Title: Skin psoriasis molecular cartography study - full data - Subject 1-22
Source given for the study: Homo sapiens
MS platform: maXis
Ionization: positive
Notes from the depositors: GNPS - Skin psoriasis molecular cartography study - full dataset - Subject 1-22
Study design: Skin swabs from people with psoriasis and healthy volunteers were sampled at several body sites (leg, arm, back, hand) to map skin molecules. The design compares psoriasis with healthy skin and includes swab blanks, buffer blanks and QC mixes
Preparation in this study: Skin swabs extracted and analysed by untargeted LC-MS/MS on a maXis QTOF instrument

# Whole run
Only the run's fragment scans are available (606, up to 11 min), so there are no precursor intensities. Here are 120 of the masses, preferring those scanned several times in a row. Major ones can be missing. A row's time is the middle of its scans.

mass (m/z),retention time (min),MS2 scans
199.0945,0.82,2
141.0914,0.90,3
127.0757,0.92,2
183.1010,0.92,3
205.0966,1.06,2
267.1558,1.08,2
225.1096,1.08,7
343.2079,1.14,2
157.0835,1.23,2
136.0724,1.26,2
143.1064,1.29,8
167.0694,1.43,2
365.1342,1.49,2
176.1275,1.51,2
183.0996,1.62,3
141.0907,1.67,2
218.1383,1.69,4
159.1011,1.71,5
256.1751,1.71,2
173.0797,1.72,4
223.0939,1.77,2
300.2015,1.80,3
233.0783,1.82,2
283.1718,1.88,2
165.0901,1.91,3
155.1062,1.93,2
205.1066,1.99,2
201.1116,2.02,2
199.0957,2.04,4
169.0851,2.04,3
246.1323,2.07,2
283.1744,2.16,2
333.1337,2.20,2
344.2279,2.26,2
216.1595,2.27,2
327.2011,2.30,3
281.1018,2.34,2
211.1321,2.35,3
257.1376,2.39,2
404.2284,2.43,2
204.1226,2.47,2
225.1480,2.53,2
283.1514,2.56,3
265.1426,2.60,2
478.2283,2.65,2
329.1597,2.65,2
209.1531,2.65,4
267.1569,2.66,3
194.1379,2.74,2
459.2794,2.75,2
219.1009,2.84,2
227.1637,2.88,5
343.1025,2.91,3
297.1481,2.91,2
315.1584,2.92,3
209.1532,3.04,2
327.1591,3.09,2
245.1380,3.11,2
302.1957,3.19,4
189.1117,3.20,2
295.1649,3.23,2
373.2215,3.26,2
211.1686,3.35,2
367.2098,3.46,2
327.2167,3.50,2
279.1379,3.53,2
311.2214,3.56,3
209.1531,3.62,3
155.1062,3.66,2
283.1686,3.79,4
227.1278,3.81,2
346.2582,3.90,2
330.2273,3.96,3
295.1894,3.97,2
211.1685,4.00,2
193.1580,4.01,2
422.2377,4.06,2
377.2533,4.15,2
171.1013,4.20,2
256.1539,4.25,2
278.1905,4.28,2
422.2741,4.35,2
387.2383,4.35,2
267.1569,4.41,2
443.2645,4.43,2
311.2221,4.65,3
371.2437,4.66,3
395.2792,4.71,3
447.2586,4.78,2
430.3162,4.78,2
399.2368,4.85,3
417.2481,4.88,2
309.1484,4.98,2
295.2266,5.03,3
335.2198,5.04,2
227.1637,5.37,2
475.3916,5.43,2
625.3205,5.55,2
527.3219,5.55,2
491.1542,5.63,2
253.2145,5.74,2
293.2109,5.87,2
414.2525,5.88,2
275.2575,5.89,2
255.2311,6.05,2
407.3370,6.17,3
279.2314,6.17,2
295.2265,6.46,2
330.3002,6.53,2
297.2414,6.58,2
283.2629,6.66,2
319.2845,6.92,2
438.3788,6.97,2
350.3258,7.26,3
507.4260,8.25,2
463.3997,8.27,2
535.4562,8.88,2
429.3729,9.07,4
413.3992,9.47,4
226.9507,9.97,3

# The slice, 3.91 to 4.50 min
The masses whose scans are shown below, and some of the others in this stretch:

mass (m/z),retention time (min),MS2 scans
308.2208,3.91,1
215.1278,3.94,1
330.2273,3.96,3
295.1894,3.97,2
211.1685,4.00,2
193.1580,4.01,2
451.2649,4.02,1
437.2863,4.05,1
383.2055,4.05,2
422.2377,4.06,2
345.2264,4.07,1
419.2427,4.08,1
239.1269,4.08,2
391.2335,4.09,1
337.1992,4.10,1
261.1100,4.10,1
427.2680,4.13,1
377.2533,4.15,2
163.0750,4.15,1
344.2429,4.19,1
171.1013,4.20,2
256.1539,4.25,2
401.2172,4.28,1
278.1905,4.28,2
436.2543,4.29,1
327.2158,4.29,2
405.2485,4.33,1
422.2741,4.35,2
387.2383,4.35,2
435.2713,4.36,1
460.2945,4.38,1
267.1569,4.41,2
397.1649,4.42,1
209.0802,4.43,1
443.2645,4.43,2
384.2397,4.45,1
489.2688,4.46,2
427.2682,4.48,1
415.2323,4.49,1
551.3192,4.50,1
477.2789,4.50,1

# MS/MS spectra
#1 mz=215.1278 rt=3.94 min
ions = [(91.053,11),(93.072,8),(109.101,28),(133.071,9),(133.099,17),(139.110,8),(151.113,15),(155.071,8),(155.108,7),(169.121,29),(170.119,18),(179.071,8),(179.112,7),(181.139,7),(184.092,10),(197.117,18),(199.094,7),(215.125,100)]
Mass differences fit H2O to 197.117. Fragments with one fitting formula: 109.101 C8H13+. No formula scored well. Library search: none.

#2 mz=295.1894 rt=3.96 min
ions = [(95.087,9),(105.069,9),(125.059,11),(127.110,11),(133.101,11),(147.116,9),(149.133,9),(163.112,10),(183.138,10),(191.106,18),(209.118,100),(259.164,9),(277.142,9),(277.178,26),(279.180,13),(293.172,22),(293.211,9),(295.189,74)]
The ion is C17H27O4+. This scan alone may not settle the call. (p = 0.97).
Peaks:
295.189 = C17H27O4+ precursor
277.178 = C17H25O3+
209.118 = C12H17O3+
191.106 = C12H15O2+
183.138 = C11H19O2+
163.112 = C11H15O+
149.133 = C11H17+
147.116 = C11H15+
133.101 = C10H13+
127.110 = C8H15O+
125.059 = C7H9O2+
105.069 = C8H9+

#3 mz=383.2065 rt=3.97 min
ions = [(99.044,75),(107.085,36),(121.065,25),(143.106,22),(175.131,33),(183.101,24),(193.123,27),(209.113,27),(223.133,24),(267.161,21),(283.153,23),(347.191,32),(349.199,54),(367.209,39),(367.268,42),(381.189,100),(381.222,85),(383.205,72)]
Fragments with one fitting formula: 107.085 C8H11+. No formula scored well. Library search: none.

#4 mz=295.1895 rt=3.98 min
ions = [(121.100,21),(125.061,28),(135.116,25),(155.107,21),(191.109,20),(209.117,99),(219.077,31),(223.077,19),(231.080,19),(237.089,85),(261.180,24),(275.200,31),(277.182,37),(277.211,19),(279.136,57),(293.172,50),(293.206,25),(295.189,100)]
Ion formula probably C17H27O4+. Some main peaks are unassigned, so the spectrum may be mixed.

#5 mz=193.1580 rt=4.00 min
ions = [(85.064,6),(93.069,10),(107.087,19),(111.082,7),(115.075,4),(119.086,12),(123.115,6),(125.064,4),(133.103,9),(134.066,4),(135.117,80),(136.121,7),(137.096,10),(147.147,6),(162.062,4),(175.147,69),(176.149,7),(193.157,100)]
Ion C13H21O+, likely [M+H]+ of C13H20O; structure open. This scan alone may not settle the call. (p = 0.75).
Peaks:
193.157 = C13H21O+ precursor
175.147 = C13H19+
137.096 = C9H13O+
135.117 = C10H15+
119.086 = C9H11+
93.069 = C7H9+
85.064 = C5H9O+
Possible structures for C13H20O [M+H]+ (probability):
1-(3-methyl-6-prop-1-en-2-ylcyclohex-2-en-1-yl)propan-2-one, C=C(C)C1CCC(C)=CC1CC(C)=O: 8%
CC(=O)CCC1=C(C)C=CCC1(C)C: 7%
none of these: 85%

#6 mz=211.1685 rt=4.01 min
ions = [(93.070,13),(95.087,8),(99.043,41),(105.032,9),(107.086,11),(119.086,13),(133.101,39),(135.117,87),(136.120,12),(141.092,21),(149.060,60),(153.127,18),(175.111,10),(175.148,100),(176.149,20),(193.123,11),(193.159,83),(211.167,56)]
Mass differences fit H2O to 193.159, 2 H2O to 175.148. Formula candidates: C13H23O2+, score 0.91. Under C13H23O2+: fragment formulas: 193.159 C13H21O+, 175.148 C13H19+, 153.127 C10H17O+, 141.092 C8H13O2+, 135.117 C10H15+, 133.101 C10H13+, 107.086 C8H11+, 99.043 C5H7O2+, 95.087 C7H11+, 93.070 C7H9+. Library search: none.

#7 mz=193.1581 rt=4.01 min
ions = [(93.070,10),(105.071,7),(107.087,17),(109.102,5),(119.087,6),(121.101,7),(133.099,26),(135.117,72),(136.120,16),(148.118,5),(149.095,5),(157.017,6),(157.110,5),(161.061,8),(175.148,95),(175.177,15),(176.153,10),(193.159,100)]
Ion C13H21O+, likely [M+H]+ of C13H20O; structure open. (p = 0.77).
Peaks:
193.159 = C13H21O+ precursor
175.148 = C13H19+
149.095 = C10H13O+
135.117 = C10H15+
121.101 = C9H13+
109.102 = C8H13+
107.087 = C8H11+
105.071 = C8H9+
93.070 = C7H9+
Possible structures for C13H20O [M+H]+ (probability):
1-(3-methyl-6-prop-1-en-2-ylcyclohex-2-en-1-yl)propan-2-one, C=C(C)C1CCC(C)=CC1CC(C)=O: 9%
CC(=O)CCC1=C(C)C=CCC1(C)C: 8%
none of these: 83%

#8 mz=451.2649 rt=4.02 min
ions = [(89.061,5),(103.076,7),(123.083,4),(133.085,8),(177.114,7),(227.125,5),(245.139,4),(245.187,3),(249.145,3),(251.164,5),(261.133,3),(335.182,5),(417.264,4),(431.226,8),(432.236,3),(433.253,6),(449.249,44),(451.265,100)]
Mass differences fit H2O to 433.253. Fragments with one fitting formula: 103.076 C5H11O2+. No formula scored well. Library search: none.

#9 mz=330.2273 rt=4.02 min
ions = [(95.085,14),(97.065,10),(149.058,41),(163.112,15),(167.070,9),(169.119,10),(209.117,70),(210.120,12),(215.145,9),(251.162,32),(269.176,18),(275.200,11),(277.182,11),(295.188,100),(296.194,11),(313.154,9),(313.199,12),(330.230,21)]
Ion formula probably C17H32NO5+. (p = 0.87).
Peaks:
330.230 = C17H32NO5+ precursor
313.199 = C17H29O5+
295.188 = C17H27O4+
269.176 = C15H25O4+
251.162 = C15H23O3+
167.070 = C9H11O3+
163.112 = C11H15O+
97.065 = C6H9O+
95.085 = C7H11+

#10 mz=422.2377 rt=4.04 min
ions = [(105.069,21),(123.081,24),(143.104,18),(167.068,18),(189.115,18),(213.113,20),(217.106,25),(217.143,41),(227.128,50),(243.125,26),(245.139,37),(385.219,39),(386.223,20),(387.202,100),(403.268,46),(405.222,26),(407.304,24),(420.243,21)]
Ion formula probably C19H36NO9+. This ion alone may not settle the call.

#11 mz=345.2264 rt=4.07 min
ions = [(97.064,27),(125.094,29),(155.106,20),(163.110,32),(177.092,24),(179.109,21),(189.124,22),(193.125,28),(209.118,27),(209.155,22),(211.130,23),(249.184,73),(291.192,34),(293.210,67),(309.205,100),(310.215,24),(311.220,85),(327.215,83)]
Ion C18H33O6+, likely [M+H]+ of C18H32O6; structure open.

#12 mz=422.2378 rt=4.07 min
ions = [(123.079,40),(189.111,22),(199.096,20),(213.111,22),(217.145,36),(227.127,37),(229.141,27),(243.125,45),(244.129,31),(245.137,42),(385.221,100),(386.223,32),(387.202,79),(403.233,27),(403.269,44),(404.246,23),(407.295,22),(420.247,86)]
Mass differences fit H2O + NH3 to 387.202. No formula scored well. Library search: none.

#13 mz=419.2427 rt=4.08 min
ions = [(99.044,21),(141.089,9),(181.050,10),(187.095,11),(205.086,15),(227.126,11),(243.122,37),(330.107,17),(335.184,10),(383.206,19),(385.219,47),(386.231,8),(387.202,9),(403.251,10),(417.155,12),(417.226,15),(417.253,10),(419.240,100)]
No formula scored well. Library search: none.

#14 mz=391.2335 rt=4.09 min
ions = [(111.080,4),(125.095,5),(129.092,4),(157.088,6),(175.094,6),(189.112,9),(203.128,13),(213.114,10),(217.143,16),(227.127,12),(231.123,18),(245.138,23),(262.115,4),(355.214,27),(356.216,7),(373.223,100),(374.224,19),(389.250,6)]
Ion formula probably C19H35O8+.
Peaks:
373.223 = C19H33O7+
355.214 = C19H31O6+
245.138 = C12H21O5+
231.123 = C11H19O5+
227.127 = C12H19O4+
217.143 = C11H21O4+
213.114 = C11H17O4+
203.128 = C10H19O4+
189.112 = C9H17O4+
125.095 = C8H13O+
111.080 = C7H11O+

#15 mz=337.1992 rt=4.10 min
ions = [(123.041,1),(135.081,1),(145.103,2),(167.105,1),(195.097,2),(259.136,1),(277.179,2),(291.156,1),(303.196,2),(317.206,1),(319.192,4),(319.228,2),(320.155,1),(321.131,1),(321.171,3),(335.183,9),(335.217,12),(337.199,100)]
Mass differences fit C2H6O to 291.156, C2H4O2 to 277.179. Fragments with one fitting formula: 135.081 C9H11O+. No formula scored well. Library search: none.

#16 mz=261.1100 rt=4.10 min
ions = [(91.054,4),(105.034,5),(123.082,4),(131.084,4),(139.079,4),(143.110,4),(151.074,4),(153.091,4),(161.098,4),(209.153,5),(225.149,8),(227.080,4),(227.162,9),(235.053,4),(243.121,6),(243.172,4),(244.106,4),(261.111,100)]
Ion formula probably C13H18NaO4+. This scan alone may not settle the call.

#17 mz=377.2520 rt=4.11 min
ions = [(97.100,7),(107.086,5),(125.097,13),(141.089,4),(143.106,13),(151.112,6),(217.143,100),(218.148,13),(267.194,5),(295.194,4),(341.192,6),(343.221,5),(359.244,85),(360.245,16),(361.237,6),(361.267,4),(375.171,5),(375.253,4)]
Ion formula probably C19H37O7+.
Peaks:
359.244 = C19H35O6+
267.194 = C16H27O3+
217.143 = C11H21O4+
151.112 = C10H15O+
143.106 = C8H15O2+
125.097 = C8H13O+
107.086 = C8H11+

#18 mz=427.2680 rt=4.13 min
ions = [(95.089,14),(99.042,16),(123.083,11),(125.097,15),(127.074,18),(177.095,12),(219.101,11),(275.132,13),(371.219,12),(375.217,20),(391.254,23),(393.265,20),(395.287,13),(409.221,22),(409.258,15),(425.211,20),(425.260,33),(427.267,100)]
Ion formula probably C23H39O7+. This scan alone may not settle the call.

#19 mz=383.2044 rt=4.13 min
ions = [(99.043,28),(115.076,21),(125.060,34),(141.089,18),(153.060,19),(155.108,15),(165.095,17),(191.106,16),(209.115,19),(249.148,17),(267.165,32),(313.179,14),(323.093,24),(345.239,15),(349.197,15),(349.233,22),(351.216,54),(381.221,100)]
Ion formula probably C18H32NaO7+. The call may need more than this one scan.

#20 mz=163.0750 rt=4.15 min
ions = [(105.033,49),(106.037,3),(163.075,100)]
Ion C10H11O2+, likely [M+H]+ of C10H10O2; structure open. (p = 0.85).
Peaks:
163.075 = C10H11O2+ precursor
105.033 = C7H5O+

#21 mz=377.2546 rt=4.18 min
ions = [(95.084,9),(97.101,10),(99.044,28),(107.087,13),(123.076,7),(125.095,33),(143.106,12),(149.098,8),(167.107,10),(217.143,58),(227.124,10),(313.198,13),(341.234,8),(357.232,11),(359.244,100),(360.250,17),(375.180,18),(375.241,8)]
Ion formula probably C19H37O7+.
Peaks:
359.244 = C19H35O6+
341.234 = C19H33O5+
313.198 = C17H29O5+
217.143 = C11H21O4+
167.107 = C10H15O2+
143.106 = C8H15O2+
125.095 = C8H13O+
107.087 = C8H11+
99.044 = C5H7O2+
97.101 = C7H13+
95.084 = C7H11+

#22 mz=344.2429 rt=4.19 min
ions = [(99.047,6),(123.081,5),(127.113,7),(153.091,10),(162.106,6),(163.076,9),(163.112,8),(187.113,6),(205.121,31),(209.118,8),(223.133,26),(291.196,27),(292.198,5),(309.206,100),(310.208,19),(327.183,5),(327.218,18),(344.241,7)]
Ion C18H34NO5+, likely [M+NH4]+ of C18H30O5; structure open. (p = 0.85).
Peaks:
344.241 = C18H34NO5+ precursor
327.218 = C18H31O5+
309.206 = C18H29O4+
291.196 = C18H27O3+
163.112 = C11H15O+
163.076 = C10H11O2+
153.091 = C9H13O2+
127.113 = C8H15O+
123.081 = C8H11O+

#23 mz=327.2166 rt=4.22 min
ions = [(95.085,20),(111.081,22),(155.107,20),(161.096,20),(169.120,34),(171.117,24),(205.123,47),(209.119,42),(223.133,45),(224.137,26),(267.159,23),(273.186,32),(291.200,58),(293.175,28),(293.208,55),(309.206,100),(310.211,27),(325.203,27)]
Ion formula probably C18H31O5+.

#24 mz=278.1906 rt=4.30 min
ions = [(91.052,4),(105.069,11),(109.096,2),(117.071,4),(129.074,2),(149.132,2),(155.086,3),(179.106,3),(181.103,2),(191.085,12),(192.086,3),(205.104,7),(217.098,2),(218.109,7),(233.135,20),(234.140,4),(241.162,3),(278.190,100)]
The ion is C20H24N+.

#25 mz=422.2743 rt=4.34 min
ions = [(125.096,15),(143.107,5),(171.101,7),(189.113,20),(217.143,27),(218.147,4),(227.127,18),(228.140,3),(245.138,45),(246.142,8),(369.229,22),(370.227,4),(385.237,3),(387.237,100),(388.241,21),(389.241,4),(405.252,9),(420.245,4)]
Ion formula probably C20H40NO8+.
Peaks:
387.237 = C20H35O7+
369.229 = C20H33O6+
245.138 = C12H21O5+
227.127 = C12H19O4+
217.143 = C11H21O4+
189.113 = C9H17O4+
171.101 = C9H15O3+
143.107 = C8H15O2+
125.096 = C8H13O+

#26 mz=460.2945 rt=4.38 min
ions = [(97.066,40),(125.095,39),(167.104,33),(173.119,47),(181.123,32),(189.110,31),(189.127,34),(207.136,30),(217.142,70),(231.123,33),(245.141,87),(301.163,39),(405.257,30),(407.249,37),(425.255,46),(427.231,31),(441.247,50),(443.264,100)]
Mass differences fit H2O + NH3 to 425.255. Fragments with one fitting formula: 97.066 C6H9O+. No formula scored well. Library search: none.

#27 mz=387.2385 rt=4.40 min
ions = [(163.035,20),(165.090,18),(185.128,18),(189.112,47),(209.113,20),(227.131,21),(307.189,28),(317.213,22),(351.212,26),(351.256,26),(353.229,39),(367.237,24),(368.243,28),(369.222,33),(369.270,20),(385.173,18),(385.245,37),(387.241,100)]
Ion formula probably C20H35O7+. This scan alone may not settle the call. Some main peaks are unassigned, so the spectrum may be mixed.

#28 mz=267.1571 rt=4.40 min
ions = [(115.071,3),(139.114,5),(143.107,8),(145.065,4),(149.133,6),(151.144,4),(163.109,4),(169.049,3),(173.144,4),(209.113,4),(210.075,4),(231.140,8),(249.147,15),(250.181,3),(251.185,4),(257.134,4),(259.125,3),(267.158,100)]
Ion formula probably C15H23O4+.

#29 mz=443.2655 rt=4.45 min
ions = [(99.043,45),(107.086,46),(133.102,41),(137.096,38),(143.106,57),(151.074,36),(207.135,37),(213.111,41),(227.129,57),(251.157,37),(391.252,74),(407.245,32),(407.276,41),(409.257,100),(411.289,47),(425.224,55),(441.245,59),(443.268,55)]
Mass differences fit 2 H2O to 407.245. Fragments with one fitting formula: 133.102 C10H13+, 107.086 C8H11+. No formula scored well. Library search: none.

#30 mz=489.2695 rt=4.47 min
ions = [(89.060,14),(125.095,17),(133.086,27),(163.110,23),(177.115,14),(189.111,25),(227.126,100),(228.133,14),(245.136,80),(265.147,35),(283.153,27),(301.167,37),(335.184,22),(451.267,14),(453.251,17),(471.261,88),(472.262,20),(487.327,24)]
Ion formula probably C24H41O10+. This ion alone may not settle the call.

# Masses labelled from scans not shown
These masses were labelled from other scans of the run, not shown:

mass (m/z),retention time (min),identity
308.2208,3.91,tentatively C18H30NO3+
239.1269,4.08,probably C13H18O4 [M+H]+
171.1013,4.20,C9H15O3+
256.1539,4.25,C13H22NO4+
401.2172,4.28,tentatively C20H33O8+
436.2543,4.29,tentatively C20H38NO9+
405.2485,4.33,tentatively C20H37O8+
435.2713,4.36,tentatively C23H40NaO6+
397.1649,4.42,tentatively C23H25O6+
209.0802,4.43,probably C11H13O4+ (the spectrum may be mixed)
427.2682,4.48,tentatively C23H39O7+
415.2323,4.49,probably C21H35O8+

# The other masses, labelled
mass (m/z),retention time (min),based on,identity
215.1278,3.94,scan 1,unlabelled
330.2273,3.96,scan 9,tentatively C17H32NO5+
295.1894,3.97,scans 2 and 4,probably C17H27O4+
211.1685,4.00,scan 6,unlabelled
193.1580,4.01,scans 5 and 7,probably C13H20O [M+H]+
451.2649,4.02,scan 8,unlabelled
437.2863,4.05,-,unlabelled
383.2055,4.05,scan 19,tentatively C18H32NaO7+
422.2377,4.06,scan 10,tentatively C19H36NO9+
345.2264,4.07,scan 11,probably C18H32O6 [M+H]+
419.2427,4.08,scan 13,unlabelled
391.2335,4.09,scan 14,tentatively C19H35O8+
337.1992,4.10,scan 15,unlabelled
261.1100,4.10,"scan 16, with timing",probably [M+Na]+ of the molecule that gives 239.1269 (C13H18O4)
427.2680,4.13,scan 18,tentatively C23H39O7+
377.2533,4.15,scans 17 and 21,tentatively C19H37O7+
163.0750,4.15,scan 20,probably C10H10O2 [M+H]+
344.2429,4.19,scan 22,probably C18H30O5 [M+NH4]+
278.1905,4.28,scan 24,probably C20H24N+
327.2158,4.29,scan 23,tentatively C18H31O5+
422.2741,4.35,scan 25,tentatively C20H40NO8+
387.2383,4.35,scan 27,tentatively C20H35O7+ (the spectrum may be mixed)
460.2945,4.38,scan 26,unlabelled
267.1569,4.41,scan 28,tentatively C15H23O4+
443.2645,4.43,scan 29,unlabelled
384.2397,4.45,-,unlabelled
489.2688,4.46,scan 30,tentatively C24H41O10+
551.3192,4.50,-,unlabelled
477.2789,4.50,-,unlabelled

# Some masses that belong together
- At 4.08 min, 2 masses probably come from one molecule, C13H18O4: 239.1269 [M+H]+ and 261.1100 [M+Na]+.